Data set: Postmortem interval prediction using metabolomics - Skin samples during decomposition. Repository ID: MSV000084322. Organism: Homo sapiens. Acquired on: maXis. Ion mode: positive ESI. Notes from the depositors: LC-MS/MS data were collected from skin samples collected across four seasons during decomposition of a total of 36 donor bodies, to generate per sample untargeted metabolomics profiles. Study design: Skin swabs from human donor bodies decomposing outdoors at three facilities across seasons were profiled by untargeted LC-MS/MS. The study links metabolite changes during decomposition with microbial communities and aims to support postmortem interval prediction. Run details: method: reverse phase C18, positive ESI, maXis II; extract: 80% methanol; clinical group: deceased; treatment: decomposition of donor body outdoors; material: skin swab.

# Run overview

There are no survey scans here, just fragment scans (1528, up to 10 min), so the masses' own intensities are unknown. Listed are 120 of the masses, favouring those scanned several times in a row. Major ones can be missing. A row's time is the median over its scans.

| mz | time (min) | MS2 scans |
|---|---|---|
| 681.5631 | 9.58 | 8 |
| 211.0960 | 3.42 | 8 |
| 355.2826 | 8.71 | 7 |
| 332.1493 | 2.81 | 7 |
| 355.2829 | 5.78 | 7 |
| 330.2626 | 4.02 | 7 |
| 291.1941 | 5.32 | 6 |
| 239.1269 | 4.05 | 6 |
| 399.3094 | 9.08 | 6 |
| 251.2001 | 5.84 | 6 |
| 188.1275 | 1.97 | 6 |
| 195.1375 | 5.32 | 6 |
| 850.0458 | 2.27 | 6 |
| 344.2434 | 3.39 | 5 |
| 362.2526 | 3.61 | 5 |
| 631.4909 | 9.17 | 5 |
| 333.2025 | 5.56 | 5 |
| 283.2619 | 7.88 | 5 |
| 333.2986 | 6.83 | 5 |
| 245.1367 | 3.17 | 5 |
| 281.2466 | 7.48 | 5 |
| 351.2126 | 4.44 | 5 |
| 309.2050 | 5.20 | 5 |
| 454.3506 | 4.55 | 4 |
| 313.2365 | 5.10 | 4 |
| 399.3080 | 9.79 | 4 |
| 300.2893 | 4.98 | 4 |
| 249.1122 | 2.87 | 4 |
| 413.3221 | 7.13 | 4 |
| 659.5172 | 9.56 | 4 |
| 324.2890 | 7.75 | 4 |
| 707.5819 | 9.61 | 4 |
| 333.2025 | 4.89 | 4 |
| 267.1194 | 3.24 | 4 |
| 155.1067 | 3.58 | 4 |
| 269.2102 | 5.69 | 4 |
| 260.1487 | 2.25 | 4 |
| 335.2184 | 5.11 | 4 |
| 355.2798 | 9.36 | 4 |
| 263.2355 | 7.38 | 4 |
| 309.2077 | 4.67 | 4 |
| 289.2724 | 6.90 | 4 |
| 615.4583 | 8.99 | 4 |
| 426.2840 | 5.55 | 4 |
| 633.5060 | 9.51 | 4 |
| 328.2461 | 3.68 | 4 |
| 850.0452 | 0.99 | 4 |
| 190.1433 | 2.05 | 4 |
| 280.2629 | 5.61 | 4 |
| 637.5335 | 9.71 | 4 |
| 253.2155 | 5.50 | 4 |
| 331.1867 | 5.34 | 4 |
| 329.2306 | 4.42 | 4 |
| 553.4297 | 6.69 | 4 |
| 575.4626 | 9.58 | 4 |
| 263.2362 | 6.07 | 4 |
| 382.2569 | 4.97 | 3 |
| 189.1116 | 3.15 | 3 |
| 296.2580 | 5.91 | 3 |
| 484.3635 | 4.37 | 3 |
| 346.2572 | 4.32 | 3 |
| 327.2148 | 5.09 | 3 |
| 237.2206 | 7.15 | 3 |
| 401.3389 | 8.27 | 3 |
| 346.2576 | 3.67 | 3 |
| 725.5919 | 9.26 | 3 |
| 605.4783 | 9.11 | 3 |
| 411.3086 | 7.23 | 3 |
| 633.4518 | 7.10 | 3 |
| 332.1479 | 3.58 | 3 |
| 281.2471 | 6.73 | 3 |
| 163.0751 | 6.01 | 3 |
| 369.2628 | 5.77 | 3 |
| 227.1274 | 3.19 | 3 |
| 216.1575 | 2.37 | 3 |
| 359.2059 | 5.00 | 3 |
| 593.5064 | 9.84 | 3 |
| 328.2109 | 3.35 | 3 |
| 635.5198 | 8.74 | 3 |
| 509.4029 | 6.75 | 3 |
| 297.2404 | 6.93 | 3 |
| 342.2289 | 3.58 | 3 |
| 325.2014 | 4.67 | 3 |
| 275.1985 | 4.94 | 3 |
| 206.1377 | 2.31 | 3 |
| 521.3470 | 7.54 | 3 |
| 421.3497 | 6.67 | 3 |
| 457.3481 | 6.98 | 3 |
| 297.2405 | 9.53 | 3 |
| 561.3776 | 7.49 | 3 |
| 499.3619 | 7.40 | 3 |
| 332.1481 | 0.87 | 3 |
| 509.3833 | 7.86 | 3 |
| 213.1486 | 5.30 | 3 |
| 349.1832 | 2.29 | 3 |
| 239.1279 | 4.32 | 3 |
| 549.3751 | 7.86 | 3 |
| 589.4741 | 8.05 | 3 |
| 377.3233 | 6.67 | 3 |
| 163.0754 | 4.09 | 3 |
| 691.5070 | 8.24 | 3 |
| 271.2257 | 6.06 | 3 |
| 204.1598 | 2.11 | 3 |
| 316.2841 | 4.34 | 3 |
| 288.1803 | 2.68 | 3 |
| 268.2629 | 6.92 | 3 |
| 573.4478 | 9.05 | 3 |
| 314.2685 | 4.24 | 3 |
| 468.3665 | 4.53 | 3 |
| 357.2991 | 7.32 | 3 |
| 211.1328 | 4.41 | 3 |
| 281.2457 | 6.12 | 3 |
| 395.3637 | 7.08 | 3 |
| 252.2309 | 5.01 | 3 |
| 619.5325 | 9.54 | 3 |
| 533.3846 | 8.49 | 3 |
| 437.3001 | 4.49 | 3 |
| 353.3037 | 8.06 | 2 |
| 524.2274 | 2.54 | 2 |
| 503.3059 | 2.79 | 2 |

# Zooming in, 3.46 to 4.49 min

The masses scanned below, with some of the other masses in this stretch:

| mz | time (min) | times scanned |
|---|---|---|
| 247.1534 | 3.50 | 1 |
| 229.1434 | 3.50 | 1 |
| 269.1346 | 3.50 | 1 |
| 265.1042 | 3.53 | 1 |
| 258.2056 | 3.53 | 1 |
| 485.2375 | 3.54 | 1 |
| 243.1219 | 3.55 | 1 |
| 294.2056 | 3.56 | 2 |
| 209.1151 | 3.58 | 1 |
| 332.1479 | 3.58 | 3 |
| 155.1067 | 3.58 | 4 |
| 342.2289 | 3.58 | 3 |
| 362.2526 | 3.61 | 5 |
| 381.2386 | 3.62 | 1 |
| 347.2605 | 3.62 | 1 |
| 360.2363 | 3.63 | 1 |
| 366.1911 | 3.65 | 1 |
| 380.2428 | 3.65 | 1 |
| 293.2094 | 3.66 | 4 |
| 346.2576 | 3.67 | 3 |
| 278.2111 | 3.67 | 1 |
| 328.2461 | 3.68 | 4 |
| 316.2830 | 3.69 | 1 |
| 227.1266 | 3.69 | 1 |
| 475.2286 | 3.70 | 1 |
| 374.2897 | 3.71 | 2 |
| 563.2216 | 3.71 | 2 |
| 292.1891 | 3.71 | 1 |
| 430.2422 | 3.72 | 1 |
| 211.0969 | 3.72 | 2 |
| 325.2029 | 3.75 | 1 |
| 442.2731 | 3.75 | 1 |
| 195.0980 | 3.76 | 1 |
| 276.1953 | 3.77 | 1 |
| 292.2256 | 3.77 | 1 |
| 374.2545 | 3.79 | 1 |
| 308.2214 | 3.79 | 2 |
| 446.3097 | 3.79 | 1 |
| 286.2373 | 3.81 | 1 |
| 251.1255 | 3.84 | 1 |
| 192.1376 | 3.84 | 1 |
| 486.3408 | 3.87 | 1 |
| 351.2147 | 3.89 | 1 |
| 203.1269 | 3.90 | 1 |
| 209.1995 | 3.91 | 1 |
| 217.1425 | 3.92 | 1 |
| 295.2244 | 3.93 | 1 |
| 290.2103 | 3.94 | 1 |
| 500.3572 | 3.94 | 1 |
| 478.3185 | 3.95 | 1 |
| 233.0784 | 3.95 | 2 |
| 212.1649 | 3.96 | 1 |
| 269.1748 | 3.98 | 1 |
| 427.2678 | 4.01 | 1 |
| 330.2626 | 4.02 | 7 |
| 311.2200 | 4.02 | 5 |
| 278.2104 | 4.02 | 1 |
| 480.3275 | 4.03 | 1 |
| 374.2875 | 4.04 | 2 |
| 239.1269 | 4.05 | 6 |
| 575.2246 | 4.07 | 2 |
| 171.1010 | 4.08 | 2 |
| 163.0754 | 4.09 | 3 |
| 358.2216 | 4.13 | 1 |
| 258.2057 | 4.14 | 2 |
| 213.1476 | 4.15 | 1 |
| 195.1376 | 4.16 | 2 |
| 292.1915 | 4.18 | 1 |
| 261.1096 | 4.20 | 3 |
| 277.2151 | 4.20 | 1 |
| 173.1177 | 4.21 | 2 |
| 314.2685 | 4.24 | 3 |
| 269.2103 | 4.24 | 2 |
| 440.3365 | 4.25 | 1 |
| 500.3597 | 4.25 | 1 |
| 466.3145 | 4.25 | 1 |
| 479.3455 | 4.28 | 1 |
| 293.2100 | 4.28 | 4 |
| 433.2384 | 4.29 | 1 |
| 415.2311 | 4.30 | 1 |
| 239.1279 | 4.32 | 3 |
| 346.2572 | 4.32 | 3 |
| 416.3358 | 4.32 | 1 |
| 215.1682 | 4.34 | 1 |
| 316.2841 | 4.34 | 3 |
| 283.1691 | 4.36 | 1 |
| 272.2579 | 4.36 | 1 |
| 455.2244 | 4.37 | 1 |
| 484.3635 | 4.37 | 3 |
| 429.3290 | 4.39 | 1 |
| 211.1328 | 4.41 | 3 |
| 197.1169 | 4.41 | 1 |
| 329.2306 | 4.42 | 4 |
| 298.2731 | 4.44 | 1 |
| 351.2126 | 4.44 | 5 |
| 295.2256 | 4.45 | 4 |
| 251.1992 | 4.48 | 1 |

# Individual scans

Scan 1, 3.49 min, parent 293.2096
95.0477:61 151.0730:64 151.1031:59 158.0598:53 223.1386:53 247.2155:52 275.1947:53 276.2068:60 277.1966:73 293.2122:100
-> Tentative composition C18H29O3+. A better scan would help confirm this. Some main peaks are unassigned, so the spectrum may be mixed.

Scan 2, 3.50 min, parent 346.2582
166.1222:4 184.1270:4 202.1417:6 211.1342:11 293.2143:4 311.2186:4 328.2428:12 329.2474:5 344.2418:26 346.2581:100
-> Tentative composition C18H36NO5+. A better scan would help confirm this.

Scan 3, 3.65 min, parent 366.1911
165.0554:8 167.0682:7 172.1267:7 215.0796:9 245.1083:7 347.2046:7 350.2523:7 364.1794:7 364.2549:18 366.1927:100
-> Unknown.

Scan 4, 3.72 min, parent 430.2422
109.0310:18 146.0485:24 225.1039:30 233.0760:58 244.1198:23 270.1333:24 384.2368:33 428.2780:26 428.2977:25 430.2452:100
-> Neutral losses: CH2O2 to 384.2368.

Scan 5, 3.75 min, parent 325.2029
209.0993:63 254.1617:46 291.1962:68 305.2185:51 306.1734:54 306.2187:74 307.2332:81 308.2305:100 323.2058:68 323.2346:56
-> Tentative composition C18H29O5+. A better scan would help confirm this. Some main peaks are unassigned, so the spectrum may be mixed.

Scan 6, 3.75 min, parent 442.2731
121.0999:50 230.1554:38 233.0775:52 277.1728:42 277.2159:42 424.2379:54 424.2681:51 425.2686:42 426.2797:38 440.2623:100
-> Tentative formulas, best first: C22H40N3O4S+, score 0.10.

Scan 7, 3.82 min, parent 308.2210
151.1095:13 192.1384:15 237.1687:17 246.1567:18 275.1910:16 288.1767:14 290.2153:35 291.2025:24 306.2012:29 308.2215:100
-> Tentative composition C18H30NO3+. A better scan would help confirm this. Some main peaks are unassigned, so the spectrum may be mixed.

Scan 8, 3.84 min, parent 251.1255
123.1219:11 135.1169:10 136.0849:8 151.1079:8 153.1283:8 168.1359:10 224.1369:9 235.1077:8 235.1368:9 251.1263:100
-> The ion is C12H20NaO4+. Another ion of the same compound would help confirm this.

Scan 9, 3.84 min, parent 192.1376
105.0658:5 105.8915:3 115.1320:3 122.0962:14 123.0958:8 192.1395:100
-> Likely formula C12H17NO ([M+H]+, ion C12H18NO+).

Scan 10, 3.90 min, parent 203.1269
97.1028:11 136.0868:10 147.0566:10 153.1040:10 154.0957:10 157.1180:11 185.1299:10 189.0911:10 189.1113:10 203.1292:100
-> The ion is C10H19O4+. A better scan would help confirm this.

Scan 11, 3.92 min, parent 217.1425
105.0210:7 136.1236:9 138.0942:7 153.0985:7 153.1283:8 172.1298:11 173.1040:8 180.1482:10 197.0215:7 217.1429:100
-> The ion is C11H21O4+. A better scan would help confirm this.

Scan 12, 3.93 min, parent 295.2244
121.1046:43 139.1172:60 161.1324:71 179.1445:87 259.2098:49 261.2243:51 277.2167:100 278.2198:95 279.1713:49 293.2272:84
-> Tentative composition C18H31O3+.

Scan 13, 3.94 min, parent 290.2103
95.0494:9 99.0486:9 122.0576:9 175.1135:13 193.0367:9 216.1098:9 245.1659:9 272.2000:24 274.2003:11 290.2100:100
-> Tentative composition C18H28NO2+.

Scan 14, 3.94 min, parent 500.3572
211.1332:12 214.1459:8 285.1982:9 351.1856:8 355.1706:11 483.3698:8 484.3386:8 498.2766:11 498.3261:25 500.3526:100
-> Not annotated.

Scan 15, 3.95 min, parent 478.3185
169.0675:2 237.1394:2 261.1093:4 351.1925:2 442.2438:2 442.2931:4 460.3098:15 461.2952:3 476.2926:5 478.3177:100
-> Tentative composition C27H44NO6+. A better scan would help confirm this.
Chance of each structure for C27H43NO6 [M+H]+:
- Pingbeimine C, CC1CCC2N(C1)CC1C(C(O)CC3(O)C1CC1C3C(O)C(=O)C3CC(O)CCC31C)C2(C)O 0.10
- something else 0.90
Assigned peaks:
- 478.3177 = precursor
- 461.2952 = C27H41O6+
- 460.3098 = C27H42NO5+
- 442.2931 = C27H40NO4+

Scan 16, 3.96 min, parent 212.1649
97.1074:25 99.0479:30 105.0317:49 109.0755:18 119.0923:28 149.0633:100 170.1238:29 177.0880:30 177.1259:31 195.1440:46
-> Tentative composition C12H22NO2+. A better scan would help confirm this. Some main peaks are unassigned, so the spectrum may be mixed.

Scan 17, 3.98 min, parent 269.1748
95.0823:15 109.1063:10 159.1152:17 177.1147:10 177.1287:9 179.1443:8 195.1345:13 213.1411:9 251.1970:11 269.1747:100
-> Tentative composition C15H25O4+.

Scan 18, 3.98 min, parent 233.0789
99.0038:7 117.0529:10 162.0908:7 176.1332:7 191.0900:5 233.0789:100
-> Tentative composition C11H14NaO4+. Another ion of the same compound would help confirm this.

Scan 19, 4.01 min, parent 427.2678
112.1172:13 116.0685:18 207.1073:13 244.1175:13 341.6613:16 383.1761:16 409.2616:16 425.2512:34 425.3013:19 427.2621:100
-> Neutral losses: H2O to 409.2616.

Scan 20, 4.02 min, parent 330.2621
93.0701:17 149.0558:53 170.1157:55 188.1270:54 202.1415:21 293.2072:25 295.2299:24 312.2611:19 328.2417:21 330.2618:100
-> The ion is C18H36NO4+. A better scan would help confirm this. Some main peaks are unassigned, so the spectrum may be mixed.

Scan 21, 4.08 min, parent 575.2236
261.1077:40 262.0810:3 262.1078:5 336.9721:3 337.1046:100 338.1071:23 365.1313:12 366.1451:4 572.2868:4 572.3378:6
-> Tentative composition C31H36NaO9+.
Assigned peaks:
- 261.1077 = C13H18NaO4+

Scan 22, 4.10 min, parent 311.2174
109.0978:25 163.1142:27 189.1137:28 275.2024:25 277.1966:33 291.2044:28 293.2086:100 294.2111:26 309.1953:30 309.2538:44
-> The ion is C18H31O4+. A better scan would help confirm this. Some main peaks are unassigned, so the spectrum may be mixed.

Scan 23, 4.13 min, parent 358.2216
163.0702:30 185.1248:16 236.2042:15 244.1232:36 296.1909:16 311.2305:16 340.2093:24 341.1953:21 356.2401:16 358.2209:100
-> Tentative composition C18H32NO6+. A better scan would help confirm this. Some main peaks are unassigned, so the spectrum may be mixed.

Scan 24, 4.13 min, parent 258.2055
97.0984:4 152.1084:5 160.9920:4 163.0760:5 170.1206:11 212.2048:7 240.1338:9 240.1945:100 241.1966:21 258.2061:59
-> Likely formula C14H27NO3 ([M+H]+, ion C14H28NO3+).
Assigned peaks:
- 258.2061 = precursor
- 240.1945 = C14H26NO2+

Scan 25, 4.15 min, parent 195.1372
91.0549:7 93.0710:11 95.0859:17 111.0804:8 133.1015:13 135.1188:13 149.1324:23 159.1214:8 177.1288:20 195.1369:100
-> The ion is C12H19O2+. A better scan would help confirm this.
Assigned peaks:
- 195.1369 = precursor
- 177.1288 = C12H17O+
- 149.1324 = C11H17+
- 133.1015 = C10H13+
- 111.0804 = C7H11O+
- 95.0859 = C7H11+
- 93.0710 = C7H9+
- 91.0549 = C7H7+

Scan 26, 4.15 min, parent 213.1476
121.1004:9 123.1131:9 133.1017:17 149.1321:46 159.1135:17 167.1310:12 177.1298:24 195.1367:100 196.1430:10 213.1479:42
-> Likely formula C12H20O3 ([M+H]+, ion C12H21O3+). A better scan would help confirm this.
Assigned peaks:
- 213.1479 = precursor
- 195.1367 = C12H19O2+
- 149.1321 = C11H17+
- 133.1017 = C10H13+
- 121.1004 = C9H13+

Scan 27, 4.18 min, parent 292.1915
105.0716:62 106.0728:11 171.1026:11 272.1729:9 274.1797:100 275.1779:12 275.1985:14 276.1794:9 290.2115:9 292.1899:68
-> Tentative composition C17H26NO3+.
Assigned peaks:
- 292.1899 = precursor
- 274.1797 = C17H24NO2+
- 171.1026 = C9H15O3+
- 105.0716 = C8H9+

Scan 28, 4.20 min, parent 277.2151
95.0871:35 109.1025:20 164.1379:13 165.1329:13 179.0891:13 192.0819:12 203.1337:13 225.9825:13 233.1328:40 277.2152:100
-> Tentative composition C18H29O2+.

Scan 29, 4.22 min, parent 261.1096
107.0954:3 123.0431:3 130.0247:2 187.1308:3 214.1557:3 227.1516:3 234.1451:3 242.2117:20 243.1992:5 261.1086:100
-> Tentative composition C13H18NaO4+. A better scan would help confirm this.

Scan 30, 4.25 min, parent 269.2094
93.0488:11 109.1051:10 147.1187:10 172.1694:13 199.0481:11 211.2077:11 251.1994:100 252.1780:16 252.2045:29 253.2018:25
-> Tentative composition C16H29O3+. A better scan would help confirm this.

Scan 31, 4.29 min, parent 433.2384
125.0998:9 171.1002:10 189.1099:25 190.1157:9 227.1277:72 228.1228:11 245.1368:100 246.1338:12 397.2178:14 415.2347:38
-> Tentative composition C21H37O9+.
Assigned peaks:
- 415.2347 = C21H35O8+
- 245.1368 = C12H21O5+
- 227.1277 = C12H19O4+
- 171.1002 = C9H15O3+

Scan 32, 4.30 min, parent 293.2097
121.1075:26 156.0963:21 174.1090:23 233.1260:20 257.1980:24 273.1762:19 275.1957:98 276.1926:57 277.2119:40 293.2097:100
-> Tentative composition C18H29O3+. A better scan would help confirm this. Some main peaks are unassigned, so the spectrum may be mixed.

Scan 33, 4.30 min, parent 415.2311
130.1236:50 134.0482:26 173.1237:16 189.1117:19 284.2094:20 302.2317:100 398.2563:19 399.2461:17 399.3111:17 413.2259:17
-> Tentative composition C21H35O8+. Another ion of the same compound would help confirm this. Some main peaks are unassigned, so the spectrum may be mixed.

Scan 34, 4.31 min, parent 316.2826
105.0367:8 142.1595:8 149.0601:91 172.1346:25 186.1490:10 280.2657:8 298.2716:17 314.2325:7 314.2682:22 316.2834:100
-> Tentative composition C18H38NO3+.

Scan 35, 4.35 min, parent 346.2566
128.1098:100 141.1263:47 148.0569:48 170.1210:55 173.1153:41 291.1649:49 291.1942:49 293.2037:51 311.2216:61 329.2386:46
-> Tentative composition C18H36NO5+. A better scan would help confirm this. Some main peaks are unassigned, so the spectrum may be mixed.

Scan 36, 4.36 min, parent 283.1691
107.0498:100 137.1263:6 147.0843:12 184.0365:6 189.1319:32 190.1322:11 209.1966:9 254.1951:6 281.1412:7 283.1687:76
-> The ion is C19H23O2+. A better scan would help confirm this.
Assigned peaks:
- 283.1687 = precursor
- 107.0498 = C7H7O+

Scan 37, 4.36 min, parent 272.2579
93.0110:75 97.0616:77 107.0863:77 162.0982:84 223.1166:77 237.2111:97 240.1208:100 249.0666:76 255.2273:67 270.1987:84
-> Unassigned.

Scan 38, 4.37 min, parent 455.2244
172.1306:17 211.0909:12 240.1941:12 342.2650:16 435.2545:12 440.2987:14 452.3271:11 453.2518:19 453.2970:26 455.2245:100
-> Tentative composition C21H36NaO9+. Another ion of the same compound would help confirm this.

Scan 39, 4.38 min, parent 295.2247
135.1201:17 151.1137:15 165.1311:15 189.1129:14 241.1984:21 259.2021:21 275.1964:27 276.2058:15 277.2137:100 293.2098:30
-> Neutral losses: H2O to 277.2137. Tentative formulas, best first: C18H31O3+, score 0.82.

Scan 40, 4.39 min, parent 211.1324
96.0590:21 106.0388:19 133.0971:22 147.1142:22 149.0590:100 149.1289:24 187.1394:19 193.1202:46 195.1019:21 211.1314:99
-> Tentative composition C12H19O3+.

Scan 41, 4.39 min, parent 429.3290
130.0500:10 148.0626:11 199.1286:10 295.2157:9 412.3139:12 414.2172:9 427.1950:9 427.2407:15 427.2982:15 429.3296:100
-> Tentative composition C23H45N2O5+. A better scan would help confirm this.

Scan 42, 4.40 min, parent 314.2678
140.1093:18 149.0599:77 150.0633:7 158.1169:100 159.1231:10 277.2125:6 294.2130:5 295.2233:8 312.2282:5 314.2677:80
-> Tentative composition C18H36NO3+. A better scan would help confirm this.
Assigned peaks:
- 314.2677 = precursor
- 158.1169 = C8H16NO2+

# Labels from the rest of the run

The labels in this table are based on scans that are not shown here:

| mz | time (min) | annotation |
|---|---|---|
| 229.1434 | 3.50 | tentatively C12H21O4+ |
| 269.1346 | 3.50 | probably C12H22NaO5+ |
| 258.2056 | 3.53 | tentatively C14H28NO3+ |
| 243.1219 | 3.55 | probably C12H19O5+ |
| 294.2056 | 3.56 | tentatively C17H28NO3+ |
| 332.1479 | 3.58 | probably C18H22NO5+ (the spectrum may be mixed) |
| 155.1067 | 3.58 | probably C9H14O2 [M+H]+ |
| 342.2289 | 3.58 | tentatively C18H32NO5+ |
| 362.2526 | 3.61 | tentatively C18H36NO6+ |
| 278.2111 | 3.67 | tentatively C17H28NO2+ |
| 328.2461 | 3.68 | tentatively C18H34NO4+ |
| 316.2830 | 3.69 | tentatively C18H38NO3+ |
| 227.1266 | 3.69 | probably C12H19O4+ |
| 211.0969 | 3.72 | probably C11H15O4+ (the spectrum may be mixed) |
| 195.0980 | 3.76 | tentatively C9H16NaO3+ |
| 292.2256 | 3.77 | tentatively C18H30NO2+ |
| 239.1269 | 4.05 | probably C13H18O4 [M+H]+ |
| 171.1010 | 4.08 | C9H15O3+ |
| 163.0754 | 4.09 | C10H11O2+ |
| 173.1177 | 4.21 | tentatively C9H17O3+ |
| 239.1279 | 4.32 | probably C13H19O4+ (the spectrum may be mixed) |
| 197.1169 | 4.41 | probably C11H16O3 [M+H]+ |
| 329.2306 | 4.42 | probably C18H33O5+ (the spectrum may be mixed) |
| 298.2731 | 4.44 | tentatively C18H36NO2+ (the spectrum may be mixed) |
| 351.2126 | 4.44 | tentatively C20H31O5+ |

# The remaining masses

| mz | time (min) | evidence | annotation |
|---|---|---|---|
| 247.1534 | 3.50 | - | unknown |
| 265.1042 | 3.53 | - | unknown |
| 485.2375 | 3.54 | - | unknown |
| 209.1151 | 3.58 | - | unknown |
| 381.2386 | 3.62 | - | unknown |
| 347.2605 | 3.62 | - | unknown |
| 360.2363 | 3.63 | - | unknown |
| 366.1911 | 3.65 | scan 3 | unknown |
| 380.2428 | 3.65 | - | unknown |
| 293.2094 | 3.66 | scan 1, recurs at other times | tentatively C18H29O3+ (the spectrum may be mixed) (perhaps background, or a peak's tail) |
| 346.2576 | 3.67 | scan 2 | tentatively C18H36NO5+ |
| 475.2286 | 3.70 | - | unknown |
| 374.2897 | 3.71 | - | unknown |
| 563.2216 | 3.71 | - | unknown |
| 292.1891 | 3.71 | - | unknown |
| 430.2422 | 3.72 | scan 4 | unknown |
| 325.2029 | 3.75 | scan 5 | tentatively C18H29O5+ (the spectrum may be mixed) |
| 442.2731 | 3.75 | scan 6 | unknown |
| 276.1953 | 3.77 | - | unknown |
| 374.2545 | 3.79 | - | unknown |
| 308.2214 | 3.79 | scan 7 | tentatively C18H30NO3+ (the spectrum may be mixed) |
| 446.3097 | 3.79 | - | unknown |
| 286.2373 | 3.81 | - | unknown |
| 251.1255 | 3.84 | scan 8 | probably C12H20NaO4+ |
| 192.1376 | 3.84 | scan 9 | probably C12H17NO [M+H]+ |
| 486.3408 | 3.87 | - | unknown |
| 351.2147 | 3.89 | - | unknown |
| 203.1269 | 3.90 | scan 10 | probably C10H19O4+ |
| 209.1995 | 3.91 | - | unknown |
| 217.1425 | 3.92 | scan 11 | probably C11H21O4+ |
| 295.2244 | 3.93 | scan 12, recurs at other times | tentatively C18H31O3+ (perhaps background, or a peak's tail) |
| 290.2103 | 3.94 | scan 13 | tentatively C18H28NO2+ |
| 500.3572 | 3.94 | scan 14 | unknown |
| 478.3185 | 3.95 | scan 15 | tentatively C27H44NO6+ |
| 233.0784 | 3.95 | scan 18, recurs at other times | tentatively C11H14NaO4+ (perhaps background, or a peak's tail) |
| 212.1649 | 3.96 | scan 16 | tentatively C12H22NO2+ (the spectrum may be mixed) |
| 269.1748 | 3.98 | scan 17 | tentatively C15H25O4+ |
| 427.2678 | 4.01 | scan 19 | unknown |
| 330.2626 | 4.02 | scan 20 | probably C18H36NO4+ (the spectrum may be mixed) |
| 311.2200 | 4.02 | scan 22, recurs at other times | probably C18H31O4+ (the spectrum may be mixed) (perhaps background, or a peak's tail) |
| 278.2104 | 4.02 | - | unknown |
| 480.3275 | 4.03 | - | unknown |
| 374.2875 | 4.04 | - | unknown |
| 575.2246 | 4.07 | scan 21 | tentatively C31H36NaO9+ |
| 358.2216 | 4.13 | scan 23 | tentatively C18H32NO6+ (the spectrum may be mixed) |
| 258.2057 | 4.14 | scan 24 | probably C14H27NO3 [M+H]+ |
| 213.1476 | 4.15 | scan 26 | probably C12H20O3 [M+H]+ |
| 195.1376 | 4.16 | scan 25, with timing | probably [M+H-H2O]+ of the molecule that gives 213.1476 (C12H20O3) |
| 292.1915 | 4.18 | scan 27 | tentatively C17H26NO3+ |
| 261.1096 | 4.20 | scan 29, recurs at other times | tentatively C13H18NaO4+ (perhaps background, or a peak's tail) |
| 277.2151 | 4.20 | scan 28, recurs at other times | tentatively C18H29O2+ (perhaps background, or a peak's tail) |
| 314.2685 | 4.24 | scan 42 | tentatively C18H36NO3+ |
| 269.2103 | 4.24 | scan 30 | tentatively C16H29O3+ |
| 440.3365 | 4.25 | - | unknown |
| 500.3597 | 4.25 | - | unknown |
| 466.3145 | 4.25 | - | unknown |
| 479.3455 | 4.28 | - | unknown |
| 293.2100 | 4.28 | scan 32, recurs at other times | tentatively C18H29O3+ (the spectrum may be mixed) (perhaps background, or a peak's tail) |
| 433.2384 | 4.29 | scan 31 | tentatively C21H37O9+ |
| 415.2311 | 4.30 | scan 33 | tentatively C21H35O8+ (the spectrum may be mixed) |
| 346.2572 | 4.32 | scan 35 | tentatively C18H36NO5+ (the spectrum may be mixed) |
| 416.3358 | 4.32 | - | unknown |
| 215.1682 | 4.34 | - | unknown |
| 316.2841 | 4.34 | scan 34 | tentatively C18H38NO3+ |
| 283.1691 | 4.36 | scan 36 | probably C19H23O2+ |
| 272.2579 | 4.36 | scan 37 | unknown |
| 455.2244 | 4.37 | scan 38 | tentatively C21H36NaO9+ |
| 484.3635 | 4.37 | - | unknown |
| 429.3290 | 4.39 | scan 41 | tentatively C23H45N2O5+ |
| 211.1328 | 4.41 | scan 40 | tentatively C12H19O3+ |
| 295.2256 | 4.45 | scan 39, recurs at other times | unknown (perhaps background, or a peak's tail) |
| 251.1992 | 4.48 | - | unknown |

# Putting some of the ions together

- At 4.15 min, 2 masses probably come from one molecule, C12H20O3: 213.1476 [M+H]+ and 195.1376 [M+H-H2O]+.